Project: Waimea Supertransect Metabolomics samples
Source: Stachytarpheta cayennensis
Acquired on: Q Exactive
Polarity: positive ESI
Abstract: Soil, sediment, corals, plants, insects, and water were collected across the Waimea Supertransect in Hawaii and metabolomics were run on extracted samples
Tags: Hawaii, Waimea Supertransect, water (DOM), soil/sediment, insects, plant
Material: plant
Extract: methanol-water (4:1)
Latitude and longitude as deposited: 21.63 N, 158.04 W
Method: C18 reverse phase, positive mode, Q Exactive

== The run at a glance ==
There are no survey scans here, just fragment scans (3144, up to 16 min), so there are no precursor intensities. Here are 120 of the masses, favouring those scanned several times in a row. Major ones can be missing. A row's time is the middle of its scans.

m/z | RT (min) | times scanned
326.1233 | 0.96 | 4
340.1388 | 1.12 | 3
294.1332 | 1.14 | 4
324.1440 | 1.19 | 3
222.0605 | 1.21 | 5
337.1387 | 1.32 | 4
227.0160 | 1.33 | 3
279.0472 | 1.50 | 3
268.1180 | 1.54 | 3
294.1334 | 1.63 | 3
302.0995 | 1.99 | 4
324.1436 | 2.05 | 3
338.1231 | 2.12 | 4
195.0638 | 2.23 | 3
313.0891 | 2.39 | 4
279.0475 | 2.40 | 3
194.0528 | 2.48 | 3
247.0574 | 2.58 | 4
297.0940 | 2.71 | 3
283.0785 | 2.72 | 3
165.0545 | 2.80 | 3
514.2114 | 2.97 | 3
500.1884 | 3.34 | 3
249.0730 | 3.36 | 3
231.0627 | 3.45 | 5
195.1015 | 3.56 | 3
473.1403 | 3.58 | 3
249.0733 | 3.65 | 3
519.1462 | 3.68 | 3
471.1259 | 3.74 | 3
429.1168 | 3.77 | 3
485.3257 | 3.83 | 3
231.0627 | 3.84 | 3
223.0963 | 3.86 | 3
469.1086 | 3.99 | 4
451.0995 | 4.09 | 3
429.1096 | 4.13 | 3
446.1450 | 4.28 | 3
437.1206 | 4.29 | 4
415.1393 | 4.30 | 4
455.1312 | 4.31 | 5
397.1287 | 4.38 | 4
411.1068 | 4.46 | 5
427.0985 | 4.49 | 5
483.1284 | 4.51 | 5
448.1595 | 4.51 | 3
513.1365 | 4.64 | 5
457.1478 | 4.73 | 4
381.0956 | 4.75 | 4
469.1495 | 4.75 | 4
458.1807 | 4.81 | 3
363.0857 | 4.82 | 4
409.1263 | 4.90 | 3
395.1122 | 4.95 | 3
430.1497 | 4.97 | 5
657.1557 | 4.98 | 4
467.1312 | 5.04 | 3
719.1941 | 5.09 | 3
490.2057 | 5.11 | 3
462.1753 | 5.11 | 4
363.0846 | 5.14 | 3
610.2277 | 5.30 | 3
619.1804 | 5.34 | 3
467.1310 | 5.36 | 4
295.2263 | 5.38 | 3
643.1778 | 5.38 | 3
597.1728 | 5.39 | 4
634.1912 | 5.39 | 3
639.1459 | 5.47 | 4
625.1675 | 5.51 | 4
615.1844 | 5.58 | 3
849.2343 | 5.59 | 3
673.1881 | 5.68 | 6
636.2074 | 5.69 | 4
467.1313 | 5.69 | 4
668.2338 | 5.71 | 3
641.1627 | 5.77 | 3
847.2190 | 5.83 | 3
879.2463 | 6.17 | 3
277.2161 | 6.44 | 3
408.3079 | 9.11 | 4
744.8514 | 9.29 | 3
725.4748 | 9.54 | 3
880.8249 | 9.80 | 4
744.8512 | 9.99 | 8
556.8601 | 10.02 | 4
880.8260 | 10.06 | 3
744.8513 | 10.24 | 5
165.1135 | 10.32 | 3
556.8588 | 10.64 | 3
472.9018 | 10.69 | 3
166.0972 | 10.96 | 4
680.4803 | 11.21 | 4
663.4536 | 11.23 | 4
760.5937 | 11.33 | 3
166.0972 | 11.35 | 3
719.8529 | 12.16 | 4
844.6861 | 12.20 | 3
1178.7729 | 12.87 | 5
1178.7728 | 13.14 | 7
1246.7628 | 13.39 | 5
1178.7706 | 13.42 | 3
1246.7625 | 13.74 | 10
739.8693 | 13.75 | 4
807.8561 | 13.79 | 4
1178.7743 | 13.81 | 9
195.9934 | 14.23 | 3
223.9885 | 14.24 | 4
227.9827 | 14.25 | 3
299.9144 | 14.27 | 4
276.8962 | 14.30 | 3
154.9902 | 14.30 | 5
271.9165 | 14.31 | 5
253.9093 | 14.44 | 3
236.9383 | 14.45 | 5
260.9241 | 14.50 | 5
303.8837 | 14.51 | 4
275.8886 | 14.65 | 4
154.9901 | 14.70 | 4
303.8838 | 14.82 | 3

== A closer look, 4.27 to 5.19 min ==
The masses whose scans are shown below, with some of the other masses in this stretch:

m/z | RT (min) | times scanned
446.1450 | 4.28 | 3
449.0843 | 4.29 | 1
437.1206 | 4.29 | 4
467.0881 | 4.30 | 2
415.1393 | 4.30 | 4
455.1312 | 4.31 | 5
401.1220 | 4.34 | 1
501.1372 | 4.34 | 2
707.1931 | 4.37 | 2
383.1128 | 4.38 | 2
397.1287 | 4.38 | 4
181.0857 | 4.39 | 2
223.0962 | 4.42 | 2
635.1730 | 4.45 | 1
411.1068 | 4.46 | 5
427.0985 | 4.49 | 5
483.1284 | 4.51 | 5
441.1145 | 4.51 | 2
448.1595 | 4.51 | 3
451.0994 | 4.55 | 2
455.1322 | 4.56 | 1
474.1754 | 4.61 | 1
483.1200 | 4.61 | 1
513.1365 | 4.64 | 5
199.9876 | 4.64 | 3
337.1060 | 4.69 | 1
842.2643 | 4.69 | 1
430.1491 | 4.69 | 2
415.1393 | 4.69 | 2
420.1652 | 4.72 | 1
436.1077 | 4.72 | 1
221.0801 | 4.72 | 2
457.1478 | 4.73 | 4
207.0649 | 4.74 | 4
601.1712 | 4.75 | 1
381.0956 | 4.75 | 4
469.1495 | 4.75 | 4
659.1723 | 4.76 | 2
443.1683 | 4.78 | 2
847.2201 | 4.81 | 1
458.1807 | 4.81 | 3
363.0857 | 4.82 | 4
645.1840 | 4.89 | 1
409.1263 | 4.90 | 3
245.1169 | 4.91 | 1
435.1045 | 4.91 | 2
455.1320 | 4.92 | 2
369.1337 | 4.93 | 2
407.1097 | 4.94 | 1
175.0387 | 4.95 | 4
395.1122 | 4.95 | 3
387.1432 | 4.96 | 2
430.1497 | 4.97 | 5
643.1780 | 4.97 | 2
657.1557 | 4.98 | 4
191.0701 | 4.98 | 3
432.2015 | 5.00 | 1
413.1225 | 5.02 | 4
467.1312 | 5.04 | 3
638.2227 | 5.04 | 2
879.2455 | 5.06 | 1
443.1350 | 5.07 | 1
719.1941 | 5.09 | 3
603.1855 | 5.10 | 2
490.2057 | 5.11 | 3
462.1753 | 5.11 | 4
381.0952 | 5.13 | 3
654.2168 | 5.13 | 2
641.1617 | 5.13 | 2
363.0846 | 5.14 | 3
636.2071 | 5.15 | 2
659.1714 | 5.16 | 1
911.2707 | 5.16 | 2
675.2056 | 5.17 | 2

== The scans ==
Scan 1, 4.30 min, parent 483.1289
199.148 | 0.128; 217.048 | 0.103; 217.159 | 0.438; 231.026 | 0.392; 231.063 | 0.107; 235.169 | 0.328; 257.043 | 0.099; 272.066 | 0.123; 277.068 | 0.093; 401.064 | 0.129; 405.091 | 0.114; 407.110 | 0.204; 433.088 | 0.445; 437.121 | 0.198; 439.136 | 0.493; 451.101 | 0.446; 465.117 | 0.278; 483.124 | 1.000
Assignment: Unknown.

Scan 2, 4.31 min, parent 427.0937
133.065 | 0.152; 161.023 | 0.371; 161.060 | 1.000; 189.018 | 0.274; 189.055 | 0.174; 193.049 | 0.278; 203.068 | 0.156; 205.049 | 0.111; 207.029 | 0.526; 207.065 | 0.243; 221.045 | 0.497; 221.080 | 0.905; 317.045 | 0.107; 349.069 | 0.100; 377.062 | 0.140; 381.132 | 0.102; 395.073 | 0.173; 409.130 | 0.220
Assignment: Likely calcium adduct ion: CaC14H27O10S+. Estimated probability 0.64.

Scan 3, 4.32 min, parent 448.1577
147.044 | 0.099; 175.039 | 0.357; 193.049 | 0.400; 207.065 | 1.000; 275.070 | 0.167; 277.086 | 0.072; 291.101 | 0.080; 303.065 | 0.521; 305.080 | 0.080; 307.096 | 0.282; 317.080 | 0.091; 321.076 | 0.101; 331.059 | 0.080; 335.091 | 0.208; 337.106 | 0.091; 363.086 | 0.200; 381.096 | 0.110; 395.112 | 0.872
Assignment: Likely metal adduct ion. Estimated probability 0.66.

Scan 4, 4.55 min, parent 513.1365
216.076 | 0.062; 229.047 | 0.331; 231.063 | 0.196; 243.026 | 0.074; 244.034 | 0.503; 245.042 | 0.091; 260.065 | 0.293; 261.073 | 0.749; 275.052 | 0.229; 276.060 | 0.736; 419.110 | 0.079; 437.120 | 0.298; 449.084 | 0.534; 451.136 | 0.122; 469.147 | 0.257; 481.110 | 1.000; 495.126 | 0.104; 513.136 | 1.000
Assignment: C24H26NaO11+; most likely C24H26O11 as [M+Na]+. No structure assigned. Estimated probability 0.88.
Peak assignments: 229.047 C11H10NaO4+; 231.063 C11H12NaO4+; 243.026 C11H8NaO5+; 244.034 C11H9NaO5+•; 245.042 C11H10NaO5+; 260.065 C12H13NaO5+•; 261.073 C12H14NaO5+; 275.052 C12H12NaO6+; 276.060 C12H13NaO6+•; 419.110 C22H20NaO7+; 437.120 C22H22NaO8+; 451.136 C23H24NaO8+; 469.147 C23H26NaO9+; 481.110 C23H22NaO10+; 495.126 C24H24NaO10+; 513.136 C24H26NaO11+ (precursor)

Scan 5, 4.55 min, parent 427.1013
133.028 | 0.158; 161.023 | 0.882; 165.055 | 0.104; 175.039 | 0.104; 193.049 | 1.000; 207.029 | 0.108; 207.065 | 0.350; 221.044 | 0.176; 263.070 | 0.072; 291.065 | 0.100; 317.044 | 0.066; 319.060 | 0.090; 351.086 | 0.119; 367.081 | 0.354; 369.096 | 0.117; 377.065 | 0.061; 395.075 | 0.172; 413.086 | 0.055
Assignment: Tentative composition C22H19O9+. This scan alone may not settle the call. Estimated probability 0.67.
Peak assignments: 133.028 C8H5O2+; 161.023 C9H5O3+; 165.055 C9H9O3+; 175.039 C10H7O3+; 193.049 C10H9O4+; 207.029 C10H7O5+; 207.065 C11H11O4+; 221.044 C11H9O5+; 263.070 C17H11O3+; 291.065 C18H11O4+; 319.060 C19H11O5+; 367.081 C20H15O7+; 369.096 C20H17O7+; 413.086 C21H17O9+

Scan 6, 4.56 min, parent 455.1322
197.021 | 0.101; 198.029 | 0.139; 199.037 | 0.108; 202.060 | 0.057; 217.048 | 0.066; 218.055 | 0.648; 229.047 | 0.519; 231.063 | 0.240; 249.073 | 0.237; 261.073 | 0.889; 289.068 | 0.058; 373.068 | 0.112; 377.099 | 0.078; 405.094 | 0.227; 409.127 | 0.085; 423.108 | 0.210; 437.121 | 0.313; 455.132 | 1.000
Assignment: Tentative composition C22H24NaO9+. Estimated probability 0.60.
Peak assignments: 197.021 C10H6NaO3+; 198.029 C10H7NaO3+•; 199.037 C10H8NaO3+; 217.048 C10H10NaO4+; 218.055 C10H11NaO4+•; 229.047 C11H10NaO4+; 231.063 C11H12NaO4+; 249.073 C11H14NaO5+; 261.073 C12H14NaO5+; 289.068 C13H14NaO6+; 377.099 C20H18NaO6+; 409.127 C21H22NaO7+; 437.121 C22H22NaO8+; 455.132 C22H24NaO9+ (precursor)

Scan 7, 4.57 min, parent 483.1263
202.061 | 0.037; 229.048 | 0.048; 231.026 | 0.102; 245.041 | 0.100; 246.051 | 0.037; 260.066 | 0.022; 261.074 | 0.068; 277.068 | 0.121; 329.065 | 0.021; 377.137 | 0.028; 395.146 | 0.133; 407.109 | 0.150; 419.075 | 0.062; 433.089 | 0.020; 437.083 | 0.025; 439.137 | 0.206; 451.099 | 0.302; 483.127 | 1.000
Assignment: C23H24NaO10+; most likely C23H24O10 as [M+Na]+. No structure assigned. This scan alone may not settle the call. Estimated probability 0.78.
Peak assignments: 202.061 C10H11NaO3+•; 229.048 C11H10NaO4+; 231.026 C10H8NaO5+; 246.051 C11H11NaO5+•; 261.074 C12H14NaO5+; 329.065 C15H14NaO7+; 377.137 C21H22NaO5+; 395.146 C21H24NaO6+; 439.137 C22H24NaO8+; 483.127 C23H24NaO10+ (precursor)

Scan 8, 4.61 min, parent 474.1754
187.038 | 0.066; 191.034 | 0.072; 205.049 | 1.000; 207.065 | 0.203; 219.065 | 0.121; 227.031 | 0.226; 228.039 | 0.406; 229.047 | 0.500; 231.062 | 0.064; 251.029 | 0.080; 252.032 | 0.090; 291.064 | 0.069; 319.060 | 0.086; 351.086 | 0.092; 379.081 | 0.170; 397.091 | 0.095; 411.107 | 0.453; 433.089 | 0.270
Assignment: C24H28NO9+; most likely C24H24O9 as [M+NH4]+. No structure assigned. Estimated probability 0.88.
Peak assignments: 191.034 C10H7O4+; 205.049 C11H9O4+; 207.065 C11H11O4+; 219.065 C12H11O4+; 379.081 C21H15O7+; 411.107 C22H19O8+

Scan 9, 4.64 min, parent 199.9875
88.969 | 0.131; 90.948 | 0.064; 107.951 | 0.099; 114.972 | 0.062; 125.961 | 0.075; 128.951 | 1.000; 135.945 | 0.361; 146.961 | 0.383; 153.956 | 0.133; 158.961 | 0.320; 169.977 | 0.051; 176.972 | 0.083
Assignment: Likely inorganic or metal-containing ion. Estimated probability 0.80.

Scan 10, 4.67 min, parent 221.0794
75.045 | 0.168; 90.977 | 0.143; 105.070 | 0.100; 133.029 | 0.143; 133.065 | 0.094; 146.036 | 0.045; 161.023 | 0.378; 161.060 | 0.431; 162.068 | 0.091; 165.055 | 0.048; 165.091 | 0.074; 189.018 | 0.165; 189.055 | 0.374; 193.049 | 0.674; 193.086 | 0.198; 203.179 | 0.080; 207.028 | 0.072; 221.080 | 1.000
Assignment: C12H13O4+; most likely C12H12O4 as [M+H]+. No structure assigned. Estimated probability 0.77.
Peak assignments: 75.045 C3H7O2+; 105.070 C8H9+; 133.029 C8H5O2+; 133.065 C9H9O+; 161.023 C9H5O3+; 161.060 C10H9O2+; 162.068 C10H10O2+•; 165.055 C9H9O3+; 165.091 C10H13O2+; 189.055 C11H9O3+; 193.049 C10H9O4+; 193.086 C11H13O3+; 221.080 C12H13O4+ (precursor)

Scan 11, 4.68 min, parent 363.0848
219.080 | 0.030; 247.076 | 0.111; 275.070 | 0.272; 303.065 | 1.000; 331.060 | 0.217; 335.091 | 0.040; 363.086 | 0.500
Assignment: Tentative composition C21H15O6+. Estimated probability 0.81.
Peak assignments: 247.076 C17H11O2+; 275.070 C18H11O3+; 303.065 C19H11O4+; 331.060 C20H11O5+; 335.091 C20H15O5+; 363.086 C21H15O6+ (precursor)

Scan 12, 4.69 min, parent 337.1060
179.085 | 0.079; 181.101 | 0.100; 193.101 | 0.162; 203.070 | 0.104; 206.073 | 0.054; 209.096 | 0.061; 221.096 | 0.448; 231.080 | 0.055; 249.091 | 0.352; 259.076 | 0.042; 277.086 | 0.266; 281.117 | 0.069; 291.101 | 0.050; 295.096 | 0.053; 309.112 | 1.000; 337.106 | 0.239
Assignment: Tentative composition C20H17O5+. Estimated probability 0.66.
Peak assignments: 179.085 C14H11+; 181.101 C14H13+; 193.101 C15H13+; 203.070 C12H11O3+; 209.096 C15H13O+; 221.096 C16H13O+; 231.080 C17H11O+; 249.091 C17H13O2+; 259.076 C18H11O2+; 277.086 C18H13O3+; 281.117 C18H17O3+; 291.101 C19H15O3+; 295.096 C18H15O4+; 309.112 C19H17O4+; 337.106 C20H17O5+ (precursor)

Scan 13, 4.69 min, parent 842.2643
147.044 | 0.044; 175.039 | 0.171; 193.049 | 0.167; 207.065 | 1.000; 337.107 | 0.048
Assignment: Tentative composition C44H44NO16+. This ion alone may not settle the call. Estimated probability 0.83.
Peak assignments: 147.044 C9H7O2+; 175.039 C10H7O3+; 193.049 C10H9O4+; 207.065 C11H11O4+; 337.107 C20H17O5+

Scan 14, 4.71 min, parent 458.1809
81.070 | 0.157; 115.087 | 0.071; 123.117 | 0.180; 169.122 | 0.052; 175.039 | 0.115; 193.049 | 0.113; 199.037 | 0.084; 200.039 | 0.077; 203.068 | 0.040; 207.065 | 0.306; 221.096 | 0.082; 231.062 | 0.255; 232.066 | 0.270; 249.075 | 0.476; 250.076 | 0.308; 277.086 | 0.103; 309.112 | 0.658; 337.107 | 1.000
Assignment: Low-mass fragments fit 169.122 C10H17O2+, 123.117 C9H15+, 115.087 C5H11N2O+, 81.070 C6H9+.

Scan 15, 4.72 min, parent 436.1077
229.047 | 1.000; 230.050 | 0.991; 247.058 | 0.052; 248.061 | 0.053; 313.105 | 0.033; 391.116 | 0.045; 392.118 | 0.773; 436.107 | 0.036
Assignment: Tentative composition C22H20NaO8+. The selected precursor is its M+1 isotope peak.

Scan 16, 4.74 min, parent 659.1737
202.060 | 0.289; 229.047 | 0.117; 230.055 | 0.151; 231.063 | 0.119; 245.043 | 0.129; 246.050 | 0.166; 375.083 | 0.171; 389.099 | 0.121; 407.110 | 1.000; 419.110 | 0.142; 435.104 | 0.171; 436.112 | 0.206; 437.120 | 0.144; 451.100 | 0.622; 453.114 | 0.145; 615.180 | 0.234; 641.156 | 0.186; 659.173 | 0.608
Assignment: C33H32NaO13+; most likely C33H32O13 as [M+Na]+. No structure assigned. Estimated probability 0.72.
Peak assignments: 202.060 C10H11NaO3+•; 229.047 C11H10NaO4+; 230.055 C11H11NaO4+•; 231.063 C11H12NaO4+; 245.043 C11H10NaO5+; 246.050 C11H11NaO5+•; 389.099 C21H18NaO6+; 407.110 C21H20NaO7+; 419.110 C22H20NaO7+; 435.104 C22H20NaO8+; 437.120 C22H22NaO8+; 451.100 C22H20NaO9+; 453.114 C31H17O4+; 659.173 C33H32NaO13+ (precursor)

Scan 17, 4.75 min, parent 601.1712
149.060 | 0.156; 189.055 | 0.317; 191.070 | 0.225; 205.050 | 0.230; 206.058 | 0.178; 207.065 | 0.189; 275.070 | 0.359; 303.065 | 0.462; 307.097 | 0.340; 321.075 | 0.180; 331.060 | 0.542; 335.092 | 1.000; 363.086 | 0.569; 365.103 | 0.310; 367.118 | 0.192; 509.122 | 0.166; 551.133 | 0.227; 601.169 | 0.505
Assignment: Tentative composition C33H29O11+. Estimated probability 0.71.
Peak assignments: 149.060 C9H9O2+; 189.055 C11H9O3+; 205.050 C11H9O4+; 206.058 C11H10O4+•; 207.065 C11H11O4+; 275.070 C18H11O3+; 307.097 C19H15O4+; 335.092 C20H15O5+; 363.086 C21H15O6+; 365.103 C21H17O6+; 367.118 C21H19O6+; 601.169 C33H29O11+ (precursor)

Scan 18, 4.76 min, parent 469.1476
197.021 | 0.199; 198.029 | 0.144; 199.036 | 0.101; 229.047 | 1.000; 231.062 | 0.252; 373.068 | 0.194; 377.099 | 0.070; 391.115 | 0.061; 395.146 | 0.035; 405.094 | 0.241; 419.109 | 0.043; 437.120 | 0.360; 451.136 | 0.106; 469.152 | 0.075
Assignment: Formula candidates: C18H30O12P+ 0.57; C23H26NaO9+ 0.16. The first would be C18H29O12P as [M+H]+. If C18H30O12P+: assigned ions: 451.136 C18H28O11P+, 437.120 C17H26O11P+, 419.109 C17H24O10P+, 405.094 C16H22O10P+, 391.115 C16H24O9P+, 373.068 C15H18O9P+, 231.062 C6H16O7P+, 229.047 C6H14O7P+, 199.036 C5H12O6P+, 197.021 C5H10O6P+.

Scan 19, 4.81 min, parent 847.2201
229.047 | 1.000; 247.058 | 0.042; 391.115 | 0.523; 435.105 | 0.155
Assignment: Tentative composition C44H40NaO16+. This ion alone may not settle the call. Estimated probability 0.64.
Peak assignments: 229.047 C11H10NaO4+; 247.058 C11H12NaO5+; 391.115 C21H20NaO6+; 435.105 C22H20NaO8+

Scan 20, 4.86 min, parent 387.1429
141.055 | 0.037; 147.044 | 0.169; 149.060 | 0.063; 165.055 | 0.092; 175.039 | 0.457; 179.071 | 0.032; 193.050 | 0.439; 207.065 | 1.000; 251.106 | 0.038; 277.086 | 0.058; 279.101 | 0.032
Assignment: C21H23O7+; most likely C21H22O7 as [M+H]+. No structure assigned. Estimated probability 0.77.
Peak assignments: 147.044 C9H7O2+; 149.060 C9H9O2+; 165.055 C9H9O3+; 175.039 C10H7O3+; 193.050 C10H9O4+; 207.065 C11H11O4+; 277.086 C18H13O3+

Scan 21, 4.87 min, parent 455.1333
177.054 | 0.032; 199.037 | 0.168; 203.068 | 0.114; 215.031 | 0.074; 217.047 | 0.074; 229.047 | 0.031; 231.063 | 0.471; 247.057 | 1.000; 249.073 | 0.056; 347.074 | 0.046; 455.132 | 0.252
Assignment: C22H24NaO9+; most likely C22H24O9 as [M+Na]+. No structure assigned. Estimated probability 0.99.
Peak assignments: 199.037 C10H8NaO3+; 203.068 C10H12NaO3+; 215.031 C10H8NaO4+; 217.047 C10H10NaO4+; 231.063 C11H12NaO4+; 247.057 C11H12NaO5+; 249.073 C11H14NaO5+; 347.074 C15H16NaO8+; 455.132 C22H24NaO9+ (precursor)

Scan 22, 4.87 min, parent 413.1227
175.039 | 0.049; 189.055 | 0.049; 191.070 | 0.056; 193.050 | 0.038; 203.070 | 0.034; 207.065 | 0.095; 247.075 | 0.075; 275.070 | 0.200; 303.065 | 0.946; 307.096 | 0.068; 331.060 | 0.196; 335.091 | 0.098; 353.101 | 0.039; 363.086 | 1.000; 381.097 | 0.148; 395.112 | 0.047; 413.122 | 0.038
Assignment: The ion is C22H21O8+. Estimated probability 0.98.
Peak assignments: 175.039 C10H7O3+; 189.055 C11H9O3+; 191.070 C11H11O3+; 207.065 C11H11O4+; 247.075 C17H11O2+; 275.070 C18H11O3+; 303.065 C19H11O4+; 331.060 C20H11O5+; 335.091 C20H15O5+; 363.086 C21H15O6+; 381.097 C21H17O7+; 395.112 C22H19O7+; 413.122 C22H21O8+ (precursor)

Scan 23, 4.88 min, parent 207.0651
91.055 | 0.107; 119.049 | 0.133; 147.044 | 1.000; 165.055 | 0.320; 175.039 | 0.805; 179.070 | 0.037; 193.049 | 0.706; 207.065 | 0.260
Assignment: The ion is C11H11O4+. Estimated probability 1.00.
Peak assignments: 91.055 C7H7+; 119.049 C8H7O+; 147.044 C9H7O2+; 165.055 C9H9O3+; 175.039 C10H7O3+; 193.049 C10H9O4+; 207.065 C11H11O4+ (precursor)

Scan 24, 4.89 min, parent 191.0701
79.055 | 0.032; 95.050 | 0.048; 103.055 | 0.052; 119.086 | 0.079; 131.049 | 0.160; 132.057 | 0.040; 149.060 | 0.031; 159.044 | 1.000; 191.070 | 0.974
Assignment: The ion is C11H11O3+. Estimated probability 1.00.
Peak assignments: 95.050 C6H7O+; 103.055 C8H7+; 119.086 C9H11+; 131.049 C9H7O+; 159.044 C10H7O2+; 191.070 C11H11O3+ (precursor)

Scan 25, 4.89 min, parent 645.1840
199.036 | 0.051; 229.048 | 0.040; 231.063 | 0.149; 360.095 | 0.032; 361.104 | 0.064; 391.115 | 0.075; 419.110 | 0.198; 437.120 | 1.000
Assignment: Tentative composition C33H32NaO12+. The selected precursor is its M+2 isotope peak. Estimated probability 0.67.

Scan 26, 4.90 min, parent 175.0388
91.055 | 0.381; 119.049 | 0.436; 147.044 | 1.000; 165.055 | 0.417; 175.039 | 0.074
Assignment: The ion is C10H7O3+. Estimated probability 1.00.
Peak assignments: 91.055 C7H7+; 119.049 C8H7O+; 147.044 C9H7O2+; 175.039 C10H7O3+ (precursor)

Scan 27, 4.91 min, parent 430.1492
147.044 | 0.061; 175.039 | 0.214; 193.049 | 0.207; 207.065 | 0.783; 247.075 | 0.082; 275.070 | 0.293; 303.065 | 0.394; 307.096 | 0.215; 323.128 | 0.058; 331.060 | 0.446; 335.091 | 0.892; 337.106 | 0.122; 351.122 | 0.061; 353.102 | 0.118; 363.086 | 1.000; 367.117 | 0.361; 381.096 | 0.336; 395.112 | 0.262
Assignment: The ion is C22H24NO8+. Estimated probability 0.95.
Peak assignments: 147.044 C9H7O2+; 175.039 C10H7O3+; 193.049 C10H9O4+; 207.065 C11H11O4+; 247.075 C17H11O2+; 303.065 C19H11O4+; 307.096 C19H15O4+; 323.128 C20H19O4+; 331.060 C20H11O5+; 335.091 C20H15O5+; 351.122 C21H19O5+; 353.102 C20H17O6+; 363.086 C21H15O6+; 367.117 C21H19O6+; 381.096 C21H17O7+; 395.112 C22H19O7+

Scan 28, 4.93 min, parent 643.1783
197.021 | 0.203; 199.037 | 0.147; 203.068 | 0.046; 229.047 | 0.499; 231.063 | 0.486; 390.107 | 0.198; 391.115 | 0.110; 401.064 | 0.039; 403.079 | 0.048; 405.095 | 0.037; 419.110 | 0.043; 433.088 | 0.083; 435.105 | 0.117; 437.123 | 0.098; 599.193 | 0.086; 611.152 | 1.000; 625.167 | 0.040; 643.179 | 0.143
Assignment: C33H32NaO12+; most likely C33H32O12 as [M+Na]+. No structure assigned. Estimated probability 0.91.
Peak assignments: 197.021 C10H6NaO3+; 199.037 C10H8NaO3+; 203.068 C10H12NaO3+; 229.047 C11H10NaO4+; 231.063 C11H12NaO4+; 390.107 C21H19NaO6+•; 391.115 C21H20NaO6+; 403.079 C21H16NaO7+; 419.110 C22H20NaO7+; 435.105 C22H20NaO8+; 611.152 C32H28NaO11+; 643.179 C33H32NaO12+ (precursor)

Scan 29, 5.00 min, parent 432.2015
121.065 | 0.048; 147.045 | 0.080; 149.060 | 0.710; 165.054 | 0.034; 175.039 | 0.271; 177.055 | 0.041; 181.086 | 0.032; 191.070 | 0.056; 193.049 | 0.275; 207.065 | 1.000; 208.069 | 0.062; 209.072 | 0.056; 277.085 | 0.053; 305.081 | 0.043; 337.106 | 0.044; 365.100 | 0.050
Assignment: C23H30NO7+; most likely C23H26O7 as [M+NH4]+. No structure assigned. Estimated probability 0.88.
Peak assignments: 121.065 C8H9O+; 147.045 C9H7O2+; 149.060 C9H9O2+; 175.039 C10H7O3+; 177.055 C10H9O3+; 191.070 C11H11O3+; 193.049 C10H9O4+; 207.065 C11H11O4+

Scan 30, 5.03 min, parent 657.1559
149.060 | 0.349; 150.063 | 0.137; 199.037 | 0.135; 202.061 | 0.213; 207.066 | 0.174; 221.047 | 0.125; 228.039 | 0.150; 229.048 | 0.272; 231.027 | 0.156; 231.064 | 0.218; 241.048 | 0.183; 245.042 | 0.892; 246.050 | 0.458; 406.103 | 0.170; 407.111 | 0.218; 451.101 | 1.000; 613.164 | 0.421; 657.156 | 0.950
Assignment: Tentative composition C33H30NaO13+. This ion alone may not settle the call. Estimated probability 0.51.
Peak assignments: 149.060 C9H9O2+; 199.037 C10H8NaO3+; 202.061 C10H11NaO3+•; 207.066 C11H11O4+; 228.039 C11H9NaO4+•; 229.048 C11H10NaO4+; 231.027 C10H8NaO5+; 231.064 C11H12NaO4+; 241.048 C12H10NaO4+; 245.042 C11H10NaO5+; 246.050 C11H11NaO5+•; 406.103 C21H19NaO7+•; 407.111 C21H20NaO7+; 451.101 C22H20NaO9+; 657.156 C33H30NaO13+ (precursor)

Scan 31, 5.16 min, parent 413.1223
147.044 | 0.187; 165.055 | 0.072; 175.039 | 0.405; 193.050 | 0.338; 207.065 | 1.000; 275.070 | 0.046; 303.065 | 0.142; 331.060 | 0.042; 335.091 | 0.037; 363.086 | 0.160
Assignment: Tentative composition C22H21O8+. Estimated probability 0.59.
Peak assignments: 147.044 C9H7O2+; 165.055 C9H9O3+; 175.039 C10H7O3+; 193.050 C10H9O4+; 207.065 C11H11O4+; 275.070 C18H11O3+; 303.065 C19H11O4+; 331.060 C20H11O5+; 363.086 C21H15O6+

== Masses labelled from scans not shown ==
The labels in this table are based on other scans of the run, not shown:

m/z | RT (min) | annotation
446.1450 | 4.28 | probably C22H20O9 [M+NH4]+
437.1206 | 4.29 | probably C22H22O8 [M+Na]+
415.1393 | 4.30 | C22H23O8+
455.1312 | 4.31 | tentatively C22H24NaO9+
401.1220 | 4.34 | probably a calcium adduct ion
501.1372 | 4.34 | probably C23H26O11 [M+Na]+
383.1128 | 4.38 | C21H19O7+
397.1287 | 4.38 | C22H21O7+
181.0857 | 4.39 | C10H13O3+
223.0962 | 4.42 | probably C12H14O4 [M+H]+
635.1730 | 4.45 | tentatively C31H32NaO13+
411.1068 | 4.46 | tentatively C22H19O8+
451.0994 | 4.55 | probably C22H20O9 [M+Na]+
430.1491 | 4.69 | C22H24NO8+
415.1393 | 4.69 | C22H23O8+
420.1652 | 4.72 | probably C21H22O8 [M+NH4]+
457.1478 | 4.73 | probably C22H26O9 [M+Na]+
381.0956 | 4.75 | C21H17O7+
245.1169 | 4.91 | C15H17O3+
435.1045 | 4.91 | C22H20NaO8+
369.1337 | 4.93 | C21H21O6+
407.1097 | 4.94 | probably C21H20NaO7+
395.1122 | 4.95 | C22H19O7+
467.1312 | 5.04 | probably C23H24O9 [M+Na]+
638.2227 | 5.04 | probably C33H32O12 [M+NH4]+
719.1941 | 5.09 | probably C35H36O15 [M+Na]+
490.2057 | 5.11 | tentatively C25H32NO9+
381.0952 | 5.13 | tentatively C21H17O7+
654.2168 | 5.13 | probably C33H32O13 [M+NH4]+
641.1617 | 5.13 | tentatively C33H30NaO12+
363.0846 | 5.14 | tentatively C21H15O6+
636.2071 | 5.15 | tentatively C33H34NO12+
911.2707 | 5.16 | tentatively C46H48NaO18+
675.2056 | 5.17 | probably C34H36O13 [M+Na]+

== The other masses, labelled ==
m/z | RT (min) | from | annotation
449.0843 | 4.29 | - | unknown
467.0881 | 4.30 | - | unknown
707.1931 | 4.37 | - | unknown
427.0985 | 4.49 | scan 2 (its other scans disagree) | probably a calcium adduct ion
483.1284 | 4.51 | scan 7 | probably C23H24O10 [M+Na]+
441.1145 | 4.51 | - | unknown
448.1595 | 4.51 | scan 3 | probably a metal adduct ion
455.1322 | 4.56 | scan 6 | tentatively C22H24NaO9+
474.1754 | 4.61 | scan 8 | probably C24H24O9 [M+NH4]+
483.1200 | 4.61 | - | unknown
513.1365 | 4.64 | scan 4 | probably C24H26O11 [M+Na]+
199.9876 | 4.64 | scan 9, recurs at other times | probably an inorganic or metal-containing ion (perhaps background, or a peak's tail)
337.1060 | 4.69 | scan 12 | tentatively C20H17O5+
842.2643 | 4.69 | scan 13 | tentatively C44H44NO16+
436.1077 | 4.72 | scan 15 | perhaps an isotope peak of C22H20NaO8+
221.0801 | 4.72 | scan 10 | probably C12H12O4 [M+H]+
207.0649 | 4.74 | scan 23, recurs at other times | C11H11O4+ (perhaps background, or a peak's tail)
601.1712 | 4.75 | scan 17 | tentatively C33H29O11+
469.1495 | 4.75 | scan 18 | unknown
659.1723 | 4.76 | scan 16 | probably C33H32O13 [M+Na]+
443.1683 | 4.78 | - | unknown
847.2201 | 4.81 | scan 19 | tentatively C44H40NaO16+
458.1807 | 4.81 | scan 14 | unknown
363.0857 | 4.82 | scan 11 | tentatively C21H15O6+
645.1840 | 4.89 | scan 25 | perhaps an isotope peak of C33H32NaO12+
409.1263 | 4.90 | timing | probably [M+Na]+ of the molecule that gives 387.1432 (C21H22O7)
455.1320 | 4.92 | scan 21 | probably C22H24O9 [M+Na]+
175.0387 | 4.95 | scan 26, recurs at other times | C10H7O3+ (perhaps background, or a peak's tail)
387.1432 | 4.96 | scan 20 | probably C21H22O7 [M+H]+
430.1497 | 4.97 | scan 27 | C22H24NO8+
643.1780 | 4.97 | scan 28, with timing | probably [M+Na]+ of the molecule that gives 638.2227 (C33H32O12)
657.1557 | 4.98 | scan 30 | tentatively C33H30NaO13+
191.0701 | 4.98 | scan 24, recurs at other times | C11H11O3+ (perhaps background, or a peak's tail)
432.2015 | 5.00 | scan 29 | probably C23H26O7 [M+NH4]+
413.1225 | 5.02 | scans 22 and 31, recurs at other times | C22H21O8+ (perhaps background, or a peak's tail)
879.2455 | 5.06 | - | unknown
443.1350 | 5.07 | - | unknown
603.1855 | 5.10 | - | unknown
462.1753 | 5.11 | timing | probably [M+NH4]+ of the molecule that gives 467.1312 (C23H24O9)
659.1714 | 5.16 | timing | probably [M+Na]+ of the molecule that gives 654.2168 (C33H32O13)

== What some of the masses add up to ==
- At 4.96 min, 2 masses probably come from one molecule, C21H22O7: 387.1432 [M+H]+ and 409.1263 [M+Na]+.
- At 5.04 min, 2 masses probably come from one molecule, C23H24O9: 467.1312 [M+Na]+ and 462.1753 [M+NH4]+.
- At 5.04 min, 2 masses probably come from one molecule, C33H32O12: 638.2227 [M+NH4]+ and 643.1780 [M+Na]+.
- At 5.13 min, 2 masses probably come from one molecule, C33H32O13: 654.2168 [M+NH4]+ and 659.1714 [M+Na]+.